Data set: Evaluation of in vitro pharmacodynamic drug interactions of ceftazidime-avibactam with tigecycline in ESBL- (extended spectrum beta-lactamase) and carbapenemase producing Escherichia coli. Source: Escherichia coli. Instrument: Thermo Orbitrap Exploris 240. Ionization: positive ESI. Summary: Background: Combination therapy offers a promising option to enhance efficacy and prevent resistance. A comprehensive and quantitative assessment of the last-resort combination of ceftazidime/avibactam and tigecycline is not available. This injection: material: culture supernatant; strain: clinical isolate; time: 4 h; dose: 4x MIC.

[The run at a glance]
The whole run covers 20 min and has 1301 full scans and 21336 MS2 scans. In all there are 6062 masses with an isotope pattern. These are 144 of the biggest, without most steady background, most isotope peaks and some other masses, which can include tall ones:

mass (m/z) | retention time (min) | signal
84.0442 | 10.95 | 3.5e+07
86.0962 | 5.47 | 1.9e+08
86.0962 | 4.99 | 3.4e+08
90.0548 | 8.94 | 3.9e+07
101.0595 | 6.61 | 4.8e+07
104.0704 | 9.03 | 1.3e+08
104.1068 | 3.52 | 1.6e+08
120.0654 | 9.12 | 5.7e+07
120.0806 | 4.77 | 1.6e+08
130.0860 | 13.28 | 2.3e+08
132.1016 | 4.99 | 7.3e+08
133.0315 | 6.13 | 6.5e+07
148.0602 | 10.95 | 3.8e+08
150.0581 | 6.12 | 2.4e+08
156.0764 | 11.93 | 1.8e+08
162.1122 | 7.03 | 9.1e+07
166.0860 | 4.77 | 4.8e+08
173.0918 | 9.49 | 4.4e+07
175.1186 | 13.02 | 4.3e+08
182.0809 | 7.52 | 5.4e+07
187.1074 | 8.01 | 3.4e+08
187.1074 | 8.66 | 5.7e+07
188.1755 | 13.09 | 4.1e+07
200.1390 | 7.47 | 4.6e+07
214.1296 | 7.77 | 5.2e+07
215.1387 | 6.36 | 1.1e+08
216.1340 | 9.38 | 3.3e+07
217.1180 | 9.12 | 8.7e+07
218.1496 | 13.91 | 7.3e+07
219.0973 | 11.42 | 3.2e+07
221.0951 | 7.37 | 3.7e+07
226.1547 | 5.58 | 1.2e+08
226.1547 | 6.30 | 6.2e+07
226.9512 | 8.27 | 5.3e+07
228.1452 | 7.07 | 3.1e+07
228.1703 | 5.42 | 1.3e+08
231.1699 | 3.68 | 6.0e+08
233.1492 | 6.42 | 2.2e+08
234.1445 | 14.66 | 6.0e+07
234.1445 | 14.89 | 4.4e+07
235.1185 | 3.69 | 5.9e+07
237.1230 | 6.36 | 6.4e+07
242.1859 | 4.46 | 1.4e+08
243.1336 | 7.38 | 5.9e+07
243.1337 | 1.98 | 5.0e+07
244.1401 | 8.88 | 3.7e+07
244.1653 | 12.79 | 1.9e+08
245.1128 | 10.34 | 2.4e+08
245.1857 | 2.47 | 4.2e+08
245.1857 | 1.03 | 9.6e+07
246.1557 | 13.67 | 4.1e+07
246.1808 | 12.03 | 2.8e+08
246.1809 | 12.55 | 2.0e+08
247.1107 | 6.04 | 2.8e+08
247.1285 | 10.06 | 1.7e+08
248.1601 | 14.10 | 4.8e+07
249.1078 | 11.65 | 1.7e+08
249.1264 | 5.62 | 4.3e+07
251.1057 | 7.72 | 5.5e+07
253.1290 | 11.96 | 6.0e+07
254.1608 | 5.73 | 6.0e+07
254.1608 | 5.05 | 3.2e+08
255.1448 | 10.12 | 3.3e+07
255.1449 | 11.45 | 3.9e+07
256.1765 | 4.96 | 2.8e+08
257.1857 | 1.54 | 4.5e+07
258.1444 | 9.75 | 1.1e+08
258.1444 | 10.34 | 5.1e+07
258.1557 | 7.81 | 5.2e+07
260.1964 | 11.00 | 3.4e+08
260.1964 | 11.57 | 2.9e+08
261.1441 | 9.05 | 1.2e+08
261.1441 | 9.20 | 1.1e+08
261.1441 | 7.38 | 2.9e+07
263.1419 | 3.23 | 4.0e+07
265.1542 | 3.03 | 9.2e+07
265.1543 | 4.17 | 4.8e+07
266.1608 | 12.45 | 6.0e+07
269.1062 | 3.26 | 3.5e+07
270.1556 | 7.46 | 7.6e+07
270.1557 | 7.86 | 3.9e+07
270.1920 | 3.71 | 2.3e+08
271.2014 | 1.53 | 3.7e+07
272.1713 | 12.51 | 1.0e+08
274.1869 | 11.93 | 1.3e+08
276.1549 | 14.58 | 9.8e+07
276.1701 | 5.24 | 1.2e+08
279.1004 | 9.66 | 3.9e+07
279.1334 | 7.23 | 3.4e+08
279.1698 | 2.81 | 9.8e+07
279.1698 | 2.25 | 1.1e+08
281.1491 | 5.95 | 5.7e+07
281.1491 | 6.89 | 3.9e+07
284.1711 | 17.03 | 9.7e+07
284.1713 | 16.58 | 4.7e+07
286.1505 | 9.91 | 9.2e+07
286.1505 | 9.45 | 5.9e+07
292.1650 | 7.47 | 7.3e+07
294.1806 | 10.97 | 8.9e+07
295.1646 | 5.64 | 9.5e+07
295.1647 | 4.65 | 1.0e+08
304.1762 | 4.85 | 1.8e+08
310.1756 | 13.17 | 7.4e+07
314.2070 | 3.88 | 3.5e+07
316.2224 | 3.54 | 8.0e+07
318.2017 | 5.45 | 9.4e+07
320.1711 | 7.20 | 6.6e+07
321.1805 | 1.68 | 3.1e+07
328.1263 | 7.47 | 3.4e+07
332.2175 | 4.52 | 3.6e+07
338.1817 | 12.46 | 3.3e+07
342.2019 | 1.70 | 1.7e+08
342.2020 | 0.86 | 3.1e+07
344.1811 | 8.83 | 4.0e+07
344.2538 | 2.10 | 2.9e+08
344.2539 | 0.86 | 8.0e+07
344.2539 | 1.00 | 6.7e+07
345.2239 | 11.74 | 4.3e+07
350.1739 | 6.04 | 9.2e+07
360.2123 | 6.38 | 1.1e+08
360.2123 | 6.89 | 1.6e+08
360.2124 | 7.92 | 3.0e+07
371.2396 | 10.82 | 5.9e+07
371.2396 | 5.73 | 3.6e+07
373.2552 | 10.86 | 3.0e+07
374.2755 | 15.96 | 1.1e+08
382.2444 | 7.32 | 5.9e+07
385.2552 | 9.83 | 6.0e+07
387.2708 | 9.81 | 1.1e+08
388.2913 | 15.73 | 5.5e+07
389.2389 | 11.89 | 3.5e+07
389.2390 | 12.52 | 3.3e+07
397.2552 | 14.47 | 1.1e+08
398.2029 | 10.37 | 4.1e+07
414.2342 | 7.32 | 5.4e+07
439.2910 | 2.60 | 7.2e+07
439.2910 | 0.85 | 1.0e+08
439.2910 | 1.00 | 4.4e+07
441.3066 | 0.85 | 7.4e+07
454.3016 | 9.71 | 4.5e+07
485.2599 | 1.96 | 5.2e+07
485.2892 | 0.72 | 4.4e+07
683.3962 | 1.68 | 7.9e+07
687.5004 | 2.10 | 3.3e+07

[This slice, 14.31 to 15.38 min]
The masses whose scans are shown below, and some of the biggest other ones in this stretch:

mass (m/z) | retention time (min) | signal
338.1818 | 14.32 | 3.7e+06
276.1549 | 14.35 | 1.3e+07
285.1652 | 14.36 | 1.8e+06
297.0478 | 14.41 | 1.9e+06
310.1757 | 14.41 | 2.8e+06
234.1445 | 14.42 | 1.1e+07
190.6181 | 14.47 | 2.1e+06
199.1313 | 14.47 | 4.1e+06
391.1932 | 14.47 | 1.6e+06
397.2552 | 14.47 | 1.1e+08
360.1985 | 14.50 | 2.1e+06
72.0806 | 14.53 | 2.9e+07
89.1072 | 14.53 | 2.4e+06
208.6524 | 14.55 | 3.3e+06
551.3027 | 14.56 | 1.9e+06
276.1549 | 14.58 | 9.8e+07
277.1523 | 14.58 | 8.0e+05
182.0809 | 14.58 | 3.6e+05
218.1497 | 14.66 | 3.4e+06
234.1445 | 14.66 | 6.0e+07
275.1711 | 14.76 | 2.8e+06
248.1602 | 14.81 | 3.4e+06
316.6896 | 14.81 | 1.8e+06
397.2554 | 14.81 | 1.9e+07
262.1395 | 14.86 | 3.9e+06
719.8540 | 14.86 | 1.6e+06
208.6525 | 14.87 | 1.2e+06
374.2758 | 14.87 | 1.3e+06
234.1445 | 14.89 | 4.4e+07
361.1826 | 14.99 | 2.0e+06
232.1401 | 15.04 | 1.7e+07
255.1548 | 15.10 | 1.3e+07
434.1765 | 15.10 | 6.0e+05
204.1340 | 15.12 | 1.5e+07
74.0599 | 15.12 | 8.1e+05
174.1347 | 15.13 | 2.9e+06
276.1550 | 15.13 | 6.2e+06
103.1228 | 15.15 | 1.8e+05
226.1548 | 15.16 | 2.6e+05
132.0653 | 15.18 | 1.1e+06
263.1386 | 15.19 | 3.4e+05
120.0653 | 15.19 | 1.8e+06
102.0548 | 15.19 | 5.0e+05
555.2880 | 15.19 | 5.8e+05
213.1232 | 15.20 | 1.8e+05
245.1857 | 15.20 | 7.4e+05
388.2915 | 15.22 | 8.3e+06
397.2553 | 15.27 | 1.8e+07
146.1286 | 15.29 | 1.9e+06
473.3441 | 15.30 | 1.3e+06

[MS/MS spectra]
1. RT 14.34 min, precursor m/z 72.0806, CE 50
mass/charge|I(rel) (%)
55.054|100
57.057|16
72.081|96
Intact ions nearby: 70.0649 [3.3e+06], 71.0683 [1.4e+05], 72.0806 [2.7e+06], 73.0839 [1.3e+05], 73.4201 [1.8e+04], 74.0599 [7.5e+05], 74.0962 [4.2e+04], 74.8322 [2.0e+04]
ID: The ion is C4H10N+. Possibly formed in the source. Confidence 1.00.
Annotated peaks:
- 72.081: C4H10N+ precursor
- 55.054: C4H7+

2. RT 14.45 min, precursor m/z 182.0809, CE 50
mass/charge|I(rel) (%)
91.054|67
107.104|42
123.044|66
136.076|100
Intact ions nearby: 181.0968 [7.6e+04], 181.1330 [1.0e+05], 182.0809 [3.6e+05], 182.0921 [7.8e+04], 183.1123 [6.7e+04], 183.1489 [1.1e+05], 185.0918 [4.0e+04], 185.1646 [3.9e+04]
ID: Ion C9H12NO3+, likely [M+H]+ of C9H11NO3; structure open. Confidence 0.87.
Annotated peaks:
- 136.076: C8H10NO+
- 123.044: C7H7O2+
- 91.054: C7H7+
Chance of each structure for C9H11NO3 [M+H]+:
- Tyrosine, NC(Cc1ccc(O)cc1)C(=O)O (0.37)
- 3-Hydroxyphenylalanine, NC(Cc1cccc(O)c1)C(=O)O (0.13)
- o-Tyrosine, NC(Cc1ccccc1O)C(=O)O (0.03)
- other (0.47)

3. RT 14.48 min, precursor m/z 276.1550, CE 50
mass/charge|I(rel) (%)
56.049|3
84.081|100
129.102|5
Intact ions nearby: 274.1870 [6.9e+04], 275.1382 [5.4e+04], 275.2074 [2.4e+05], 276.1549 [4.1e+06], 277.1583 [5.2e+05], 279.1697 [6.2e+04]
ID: Tentatively lysylglutamic acid, NCCCCC(N)C(=O)NC(CCC(=O)O)C(=O)O or a related isomer (C11H21N3O5, [M+H]+). Confidence 0.54. Class: Carboxylic acids and derivatives.
Annotated peaks:
- 129.102: C6H13N2O+
- 84.081: C5H10N+

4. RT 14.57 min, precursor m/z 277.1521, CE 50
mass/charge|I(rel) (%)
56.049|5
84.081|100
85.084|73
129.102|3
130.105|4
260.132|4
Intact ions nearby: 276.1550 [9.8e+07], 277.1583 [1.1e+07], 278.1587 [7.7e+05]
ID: The ion is C13H22N2NaO3+. This ion alone may not settle the call. Confidence 0.97.
Annotated peaks:
- 84.081: C5H10N+
- 56.049: C3H6N+

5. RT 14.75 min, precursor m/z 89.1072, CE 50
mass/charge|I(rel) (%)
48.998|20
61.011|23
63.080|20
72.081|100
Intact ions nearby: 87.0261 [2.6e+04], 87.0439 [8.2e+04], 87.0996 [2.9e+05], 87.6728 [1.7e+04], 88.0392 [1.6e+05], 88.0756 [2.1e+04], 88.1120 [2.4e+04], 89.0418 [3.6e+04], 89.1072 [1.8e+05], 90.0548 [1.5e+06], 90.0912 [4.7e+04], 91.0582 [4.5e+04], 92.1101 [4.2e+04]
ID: Ion C4H13N2+, likely [M+H]+ of C4H12N2; structure open. Confidence 0.91. Class: Organonitrogen compounds.
Annotated peaks:
- 72.081: C4H10N+
Chance of each structure for C4H12N2 [M+H]+:
- Putrescine, NCCCCN (0.37)
- other (0.63)

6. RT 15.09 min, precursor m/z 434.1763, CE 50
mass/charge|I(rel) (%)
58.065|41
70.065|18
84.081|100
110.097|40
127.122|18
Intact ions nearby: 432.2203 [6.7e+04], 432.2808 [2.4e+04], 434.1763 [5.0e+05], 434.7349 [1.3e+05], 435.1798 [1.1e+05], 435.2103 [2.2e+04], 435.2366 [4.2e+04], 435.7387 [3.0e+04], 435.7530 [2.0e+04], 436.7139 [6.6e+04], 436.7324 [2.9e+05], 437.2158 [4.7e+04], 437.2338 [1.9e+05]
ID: Best formula C17H27N3O10 as [M+H]+; not identified further.
Annotated peaks:
- 127.122: C7H15N2+
- 110.097: C7H12N+
- 84.081: C5H10N+
- 70.065: C4H8N+
- 58.065: C3H8N+

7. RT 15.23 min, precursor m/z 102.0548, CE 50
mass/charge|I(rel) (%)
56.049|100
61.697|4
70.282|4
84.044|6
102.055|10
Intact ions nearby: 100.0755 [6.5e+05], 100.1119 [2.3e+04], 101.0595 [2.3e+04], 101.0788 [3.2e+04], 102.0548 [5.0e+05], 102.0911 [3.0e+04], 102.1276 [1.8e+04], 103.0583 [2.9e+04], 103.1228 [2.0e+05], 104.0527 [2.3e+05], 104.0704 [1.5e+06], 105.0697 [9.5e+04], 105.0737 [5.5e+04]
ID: The ion is C4H8NO2+. Possibly formed in the source. Confidence 1.00.
Annotated peaks:
- 102.055: C4H8NO2+ precursor
- 84.044: C4H6NO+
- 56.049: C3H6N+

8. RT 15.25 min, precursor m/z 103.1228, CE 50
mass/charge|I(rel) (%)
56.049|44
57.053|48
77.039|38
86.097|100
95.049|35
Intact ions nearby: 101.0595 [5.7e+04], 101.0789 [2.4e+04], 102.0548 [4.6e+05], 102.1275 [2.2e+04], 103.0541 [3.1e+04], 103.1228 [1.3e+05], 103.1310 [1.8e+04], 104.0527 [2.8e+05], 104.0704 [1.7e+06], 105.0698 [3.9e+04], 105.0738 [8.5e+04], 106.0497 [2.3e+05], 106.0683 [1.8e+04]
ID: Likely Cadaverine, NCCCCCN (C5H14N2, [M+H]+). This scan alone may not settle the call. Confidence 0.80.
Annotated peaks:
- 86.097: C5H12N+
- 56.049: C3H6N+
Chance of each structure for C5H14N2 [M+H]+:
- Cadaverine, NCCCCCN (0.80)
- other (0.20)

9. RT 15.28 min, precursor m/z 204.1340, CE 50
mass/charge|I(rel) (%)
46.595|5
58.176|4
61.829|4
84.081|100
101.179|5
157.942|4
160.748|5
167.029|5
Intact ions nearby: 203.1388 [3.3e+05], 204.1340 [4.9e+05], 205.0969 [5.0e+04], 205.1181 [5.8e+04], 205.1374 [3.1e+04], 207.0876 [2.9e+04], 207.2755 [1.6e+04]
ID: The ion is C8H18N3O3+. Confidence 0.93.
Annotated peaks:
- 84.081: C5H10N+
Chance of each structure for C8H17N3O3 [M+H]+:
- GK dipeptide, NCCCCC(NC(=O)CN)C(=O)O (0.07)
- lysylglycine, NCCCCC(N)C(=O)NCC(=O)O (0.04)
- other (0.89)

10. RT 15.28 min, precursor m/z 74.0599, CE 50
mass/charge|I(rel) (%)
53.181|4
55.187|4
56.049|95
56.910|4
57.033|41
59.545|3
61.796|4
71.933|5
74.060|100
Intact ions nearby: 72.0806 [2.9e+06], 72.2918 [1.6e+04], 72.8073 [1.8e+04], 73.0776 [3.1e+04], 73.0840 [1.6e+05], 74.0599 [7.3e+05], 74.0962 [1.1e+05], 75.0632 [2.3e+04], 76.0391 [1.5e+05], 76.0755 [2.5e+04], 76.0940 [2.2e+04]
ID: The ion is C3H8NO+. Confidence 1.00.
Annotated peaks:
- 74.060: C3H8NO+ precursor
- 57.033: C3H5O+
- 56.049: C3H6N+
Chance of each structure for C3H7NO [M+H]+:
- 2-aminoprop-2-en-1-ol, C=C(N)CO (0.28)
- Propanamide, CCC(N)=O (0.12)
- Aminoacetone, CC(=O)CN (0.10)
- N-Methylacetamide, CNC(C)=O (0.10)
- 3-aminoprop-2-en-1-ol, NC=CCO (0.06)
- other (0.34)

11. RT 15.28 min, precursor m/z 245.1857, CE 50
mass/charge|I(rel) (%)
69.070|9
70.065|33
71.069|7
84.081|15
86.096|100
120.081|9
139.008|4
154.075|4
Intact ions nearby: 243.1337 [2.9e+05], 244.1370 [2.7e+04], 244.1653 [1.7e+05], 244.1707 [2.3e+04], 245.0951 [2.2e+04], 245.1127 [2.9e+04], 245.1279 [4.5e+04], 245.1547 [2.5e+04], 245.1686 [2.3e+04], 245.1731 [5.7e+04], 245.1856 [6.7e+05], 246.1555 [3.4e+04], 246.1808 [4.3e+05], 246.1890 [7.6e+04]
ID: Tentatively H-Leu-Ile-OH, CCC(C)C(NC(=O)C(N)CC(C)C)C(=O)O or a related isomer (C12H24N2O3, [M+H]+). Confidence 0.56. Class: Carboxylic acids and derivatives.
Annotated peaks:
- 120.081: C8H10N+
- 86.096: C5H12N+
- 84.081: C5H10N+
- 70.065: C4H8N+
- 69.070: C5H9+

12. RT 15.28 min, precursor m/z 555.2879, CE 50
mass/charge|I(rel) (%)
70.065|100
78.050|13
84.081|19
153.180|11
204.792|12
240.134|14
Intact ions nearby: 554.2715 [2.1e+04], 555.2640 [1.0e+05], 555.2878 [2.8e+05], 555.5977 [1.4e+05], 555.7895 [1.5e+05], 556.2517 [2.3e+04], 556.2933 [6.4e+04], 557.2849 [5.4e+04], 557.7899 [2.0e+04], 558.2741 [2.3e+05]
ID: By mass alone: 84.081 C5H10N+, 70.065 C4H8N+. No confident formula. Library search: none.

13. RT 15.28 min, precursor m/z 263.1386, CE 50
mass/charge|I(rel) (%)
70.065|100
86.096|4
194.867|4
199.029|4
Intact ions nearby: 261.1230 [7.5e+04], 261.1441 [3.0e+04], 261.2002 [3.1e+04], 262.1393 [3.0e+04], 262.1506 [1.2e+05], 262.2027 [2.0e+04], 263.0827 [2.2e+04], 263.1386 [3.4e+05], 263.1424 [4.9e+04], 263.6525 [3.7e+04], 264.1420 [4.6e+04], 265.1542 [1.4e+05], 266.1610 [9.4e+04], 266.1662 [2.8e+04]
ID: Ion C14H19N2O3+, likely [M+H]+ of C14H18N2O3; structure open. Confidence 0.78.
Annotated peaks:
- 86.096: C5H12N+
- 70.065: C4H8N+
Chance of each structure for C14H18N2O3 [M+H]+:
- Prolylyphenylalanine, O=C(O)C(Cc1ccccc1)NC(=O)C1CCCN1 (0.29)
- other (0.71)

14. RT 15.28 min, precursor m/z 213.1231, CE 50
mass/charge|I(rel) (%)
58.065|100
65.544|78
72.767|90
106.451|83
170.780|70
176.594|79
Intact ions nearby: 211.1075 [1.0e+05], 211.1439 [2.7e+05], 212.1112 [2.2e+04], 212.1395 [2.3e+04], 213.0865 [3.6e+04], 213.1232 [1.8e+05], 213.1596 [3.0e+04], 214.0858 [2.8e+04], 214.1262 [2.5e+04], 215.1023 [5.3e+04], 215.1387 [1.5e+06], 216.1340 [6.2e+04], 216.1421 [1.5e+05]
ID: The ion is C10H17N2O3+. This scan alone may not settle the call. Much of the strong signal is not assigned to this ion.

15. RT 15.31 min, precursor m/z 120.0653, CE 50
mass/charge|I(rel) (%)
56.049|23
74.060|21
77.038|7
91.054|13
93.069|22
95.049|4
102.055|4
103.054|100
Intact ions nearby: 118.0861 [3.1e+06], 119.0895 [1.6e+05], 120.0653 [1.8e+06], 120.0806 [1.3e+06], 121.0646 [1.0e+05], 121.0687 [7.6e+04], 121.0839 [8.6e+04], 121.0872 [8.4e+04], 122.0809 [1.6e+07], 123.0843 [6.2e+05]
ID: The ion is C4H10NO3+.

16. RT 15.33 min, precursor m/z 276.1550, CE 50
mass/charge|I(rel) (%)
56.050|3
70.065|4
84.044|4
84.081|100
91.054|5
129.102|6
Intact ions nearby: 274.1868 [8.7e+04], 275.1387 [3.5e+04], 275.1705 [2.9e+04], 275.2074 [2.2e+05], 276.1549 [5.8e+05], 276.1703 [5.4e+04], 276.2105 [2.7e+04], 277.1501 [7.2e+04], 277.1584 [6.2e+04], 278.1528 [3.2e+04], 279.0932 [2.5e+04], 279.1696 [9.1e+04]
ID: Tentatively lysylglutamic acid, NCCCCC(N)C(=O)NC(CCC(=O)O)C(=O)O or a related isomer (C11H21N3O5, [M+H]+). Confidence 0.53. Class: Carboxylic acids and derivatives.
Annotated peaks:
- 129.102: C6H13N2O+
- 91.054: C7H7+
- 84.081: C5H10N+
- 70.065: C4H8N+

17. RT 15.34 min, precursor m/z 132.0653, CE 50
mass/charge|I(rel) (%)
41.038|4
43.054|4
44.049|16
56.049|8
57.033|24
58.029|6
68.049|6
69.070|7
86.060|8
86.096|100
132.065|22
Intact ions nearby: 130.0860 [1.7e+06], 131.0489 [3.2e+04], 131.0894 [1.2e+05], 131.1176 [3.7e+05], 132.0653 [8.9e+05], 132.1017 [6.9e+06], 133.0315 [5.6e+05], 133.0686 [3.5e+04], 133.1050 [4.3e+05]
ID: The ion is C5H10NO3+. Much of the strong signal is not assigned to this ion. The spectrum may be mixed.

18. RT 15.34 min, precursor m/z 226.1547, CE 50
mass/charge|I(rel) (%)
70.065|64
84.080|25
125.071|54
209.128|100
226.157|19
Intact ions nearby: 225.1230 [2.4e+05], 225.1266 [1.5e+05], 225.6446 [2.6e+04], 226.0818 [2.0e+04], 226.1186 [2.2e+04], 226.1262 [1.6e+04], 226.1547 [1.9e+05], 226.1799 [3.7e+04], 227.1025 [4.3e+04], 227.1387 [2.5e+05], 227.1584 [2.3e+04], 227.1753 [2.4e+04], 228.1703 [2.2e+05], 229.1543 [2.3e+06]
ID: Ion C11H20N3O2+, likely [M+H]+ of C11H19N3O2; structure open. Confidence 0.82. Class: Carboxylic acids and derivatives.
Annotated peaks:
- 226.157: C11H20N3O2+ precursor
- 209.128: C11H17N2O2+
- 125.071: C6H9N2O+
- 84.080: C5H10N+
- 70.065: C4H8N+

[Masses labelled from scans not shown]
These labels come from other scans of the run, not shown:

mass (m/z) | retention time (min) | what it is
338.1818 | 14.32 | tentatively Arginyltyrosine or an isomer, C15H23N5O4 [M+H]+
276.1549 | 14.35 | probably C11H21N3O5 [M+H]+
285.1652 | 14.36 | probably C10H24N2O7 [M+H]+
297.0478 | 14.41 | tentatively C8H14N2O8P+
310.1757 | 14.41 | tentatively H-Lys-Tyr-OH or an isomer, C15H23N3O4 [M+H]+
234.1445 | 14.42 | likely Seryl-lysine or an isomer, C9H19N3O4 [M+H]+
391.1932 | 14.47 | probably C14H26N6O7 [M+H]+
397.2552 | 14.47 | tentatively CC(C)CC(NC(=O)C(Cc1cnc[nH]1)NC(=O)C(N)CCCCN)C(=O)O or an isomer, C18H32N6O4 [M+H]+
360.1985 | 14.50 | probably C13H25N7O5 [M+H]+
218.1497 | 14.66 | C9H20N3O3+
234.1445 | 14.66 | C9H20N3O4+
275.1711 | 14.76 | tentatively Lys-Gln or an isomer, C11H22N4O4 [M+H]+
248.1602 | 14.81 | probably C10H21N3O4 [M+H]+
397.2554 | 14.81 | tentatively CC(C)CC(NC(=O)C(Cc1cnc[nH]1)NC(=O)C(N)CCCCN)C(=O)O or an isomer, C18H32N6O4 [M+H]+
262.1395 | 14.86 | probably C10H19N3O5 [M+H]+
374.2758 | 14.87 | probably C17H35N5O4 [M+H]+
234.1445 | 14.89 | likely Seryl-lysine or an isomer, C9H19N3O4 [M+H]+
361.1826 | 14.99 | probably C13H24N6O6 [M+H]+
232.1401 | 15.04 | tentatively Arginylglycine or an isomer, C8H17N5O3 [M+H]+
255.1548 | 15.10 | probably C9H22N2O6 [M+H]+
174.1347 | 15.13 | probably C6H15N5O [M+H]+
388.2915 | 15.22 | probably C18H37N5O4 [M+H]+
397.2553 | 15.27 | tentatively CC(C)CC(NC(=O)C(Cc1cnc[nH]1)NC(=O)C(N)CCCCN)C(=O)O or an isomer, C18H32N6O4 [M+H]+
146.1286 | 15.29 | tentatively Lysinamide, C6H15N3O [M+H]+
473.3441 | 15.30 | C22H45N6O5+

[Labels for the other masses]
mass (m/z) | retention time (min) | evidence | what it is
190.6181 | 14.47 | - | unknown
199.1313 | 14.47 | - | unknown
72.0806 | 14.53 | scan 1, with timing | probably [M+H-NH3]+ of the molecule that gives 89.1072 (C4H12N2)
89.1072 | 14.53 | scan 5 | probably C4H12N2 [M+H]+
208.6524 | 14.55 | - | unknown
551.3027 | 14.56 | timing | probably [2M+H]+ of the molecule that gives 276.1549 (tentatively lysylglutamic acid or an isomer)
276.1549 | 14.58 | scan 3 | tentatively lysylglutamic acid or an isomer, C11H21N3O5 [M+H]+
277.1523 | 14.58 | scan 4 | probably C13H22N2NaO3+
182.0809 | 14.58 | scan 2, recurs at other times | probably C9H11NO3 [M+H]+ (perhaps background, or a peak's tail)
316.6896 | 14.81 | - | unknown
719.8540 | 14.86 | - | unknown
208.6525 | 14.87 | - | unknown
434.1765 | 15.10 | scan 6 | probably C17H27N3O10 [M+H]+
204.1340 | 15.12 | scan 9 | C8H18N3O3+
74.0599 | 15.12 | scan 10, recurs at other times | C3H8NO+ (perhaps background, or a peak's tail)
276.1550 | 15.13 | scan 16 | tentatively lysylglutamic acid or an isomer, C11H21N3O5 [M+H]+
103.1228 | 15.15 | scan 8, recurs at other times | likely Cadaverine, C5H14N2 [M+H]+ (perhaps background, or a peak's tail)
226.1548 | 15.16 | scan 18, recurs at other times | probably C11H19N3O2 [M+H]+ (perhaps background, or a peak's tail)
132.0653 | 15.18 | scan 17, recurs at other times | probably C5H10NO3+ (the spectrum may be mixed) (perhaps background, or a peak's tail)
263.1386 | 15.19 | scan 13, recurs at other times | probably C14H18N2O3 [M+H]+ (perhaps background, or a peak's tail)
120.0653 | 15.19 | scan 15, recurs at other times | probably C4H10NO3+ (perhaps background, or a peak's tail)
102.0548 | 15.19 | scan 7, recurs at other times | C4H8NO2+ (perhaps background, or a peak's tail)
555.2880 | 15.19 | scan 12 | unknown
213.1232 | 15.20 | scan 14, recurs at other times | probably C10H17N2O3+ (the spectrum may be mixed) (perhaps background, or a peak's tail)
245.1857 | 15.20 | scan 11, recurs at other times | tentatively H-Leu-Ile-OH or an isomer, C12H24N2O3 [M+H]+ (perhaps background, or a peak's tail)

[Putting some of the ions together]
- At 14.53 min, 2 masses probably come from one molecule, C4H12N2: 89.1072 [M+H]+ and 72.0806 [M+H-NH3]+.
- At 14.58 min, 2 masses probably come from one molecule, tentatively lysylglutamic acid or an isomer (C11H21N3O5): 276.1549 [M+H]+ and 551.3027 [2M+H]+.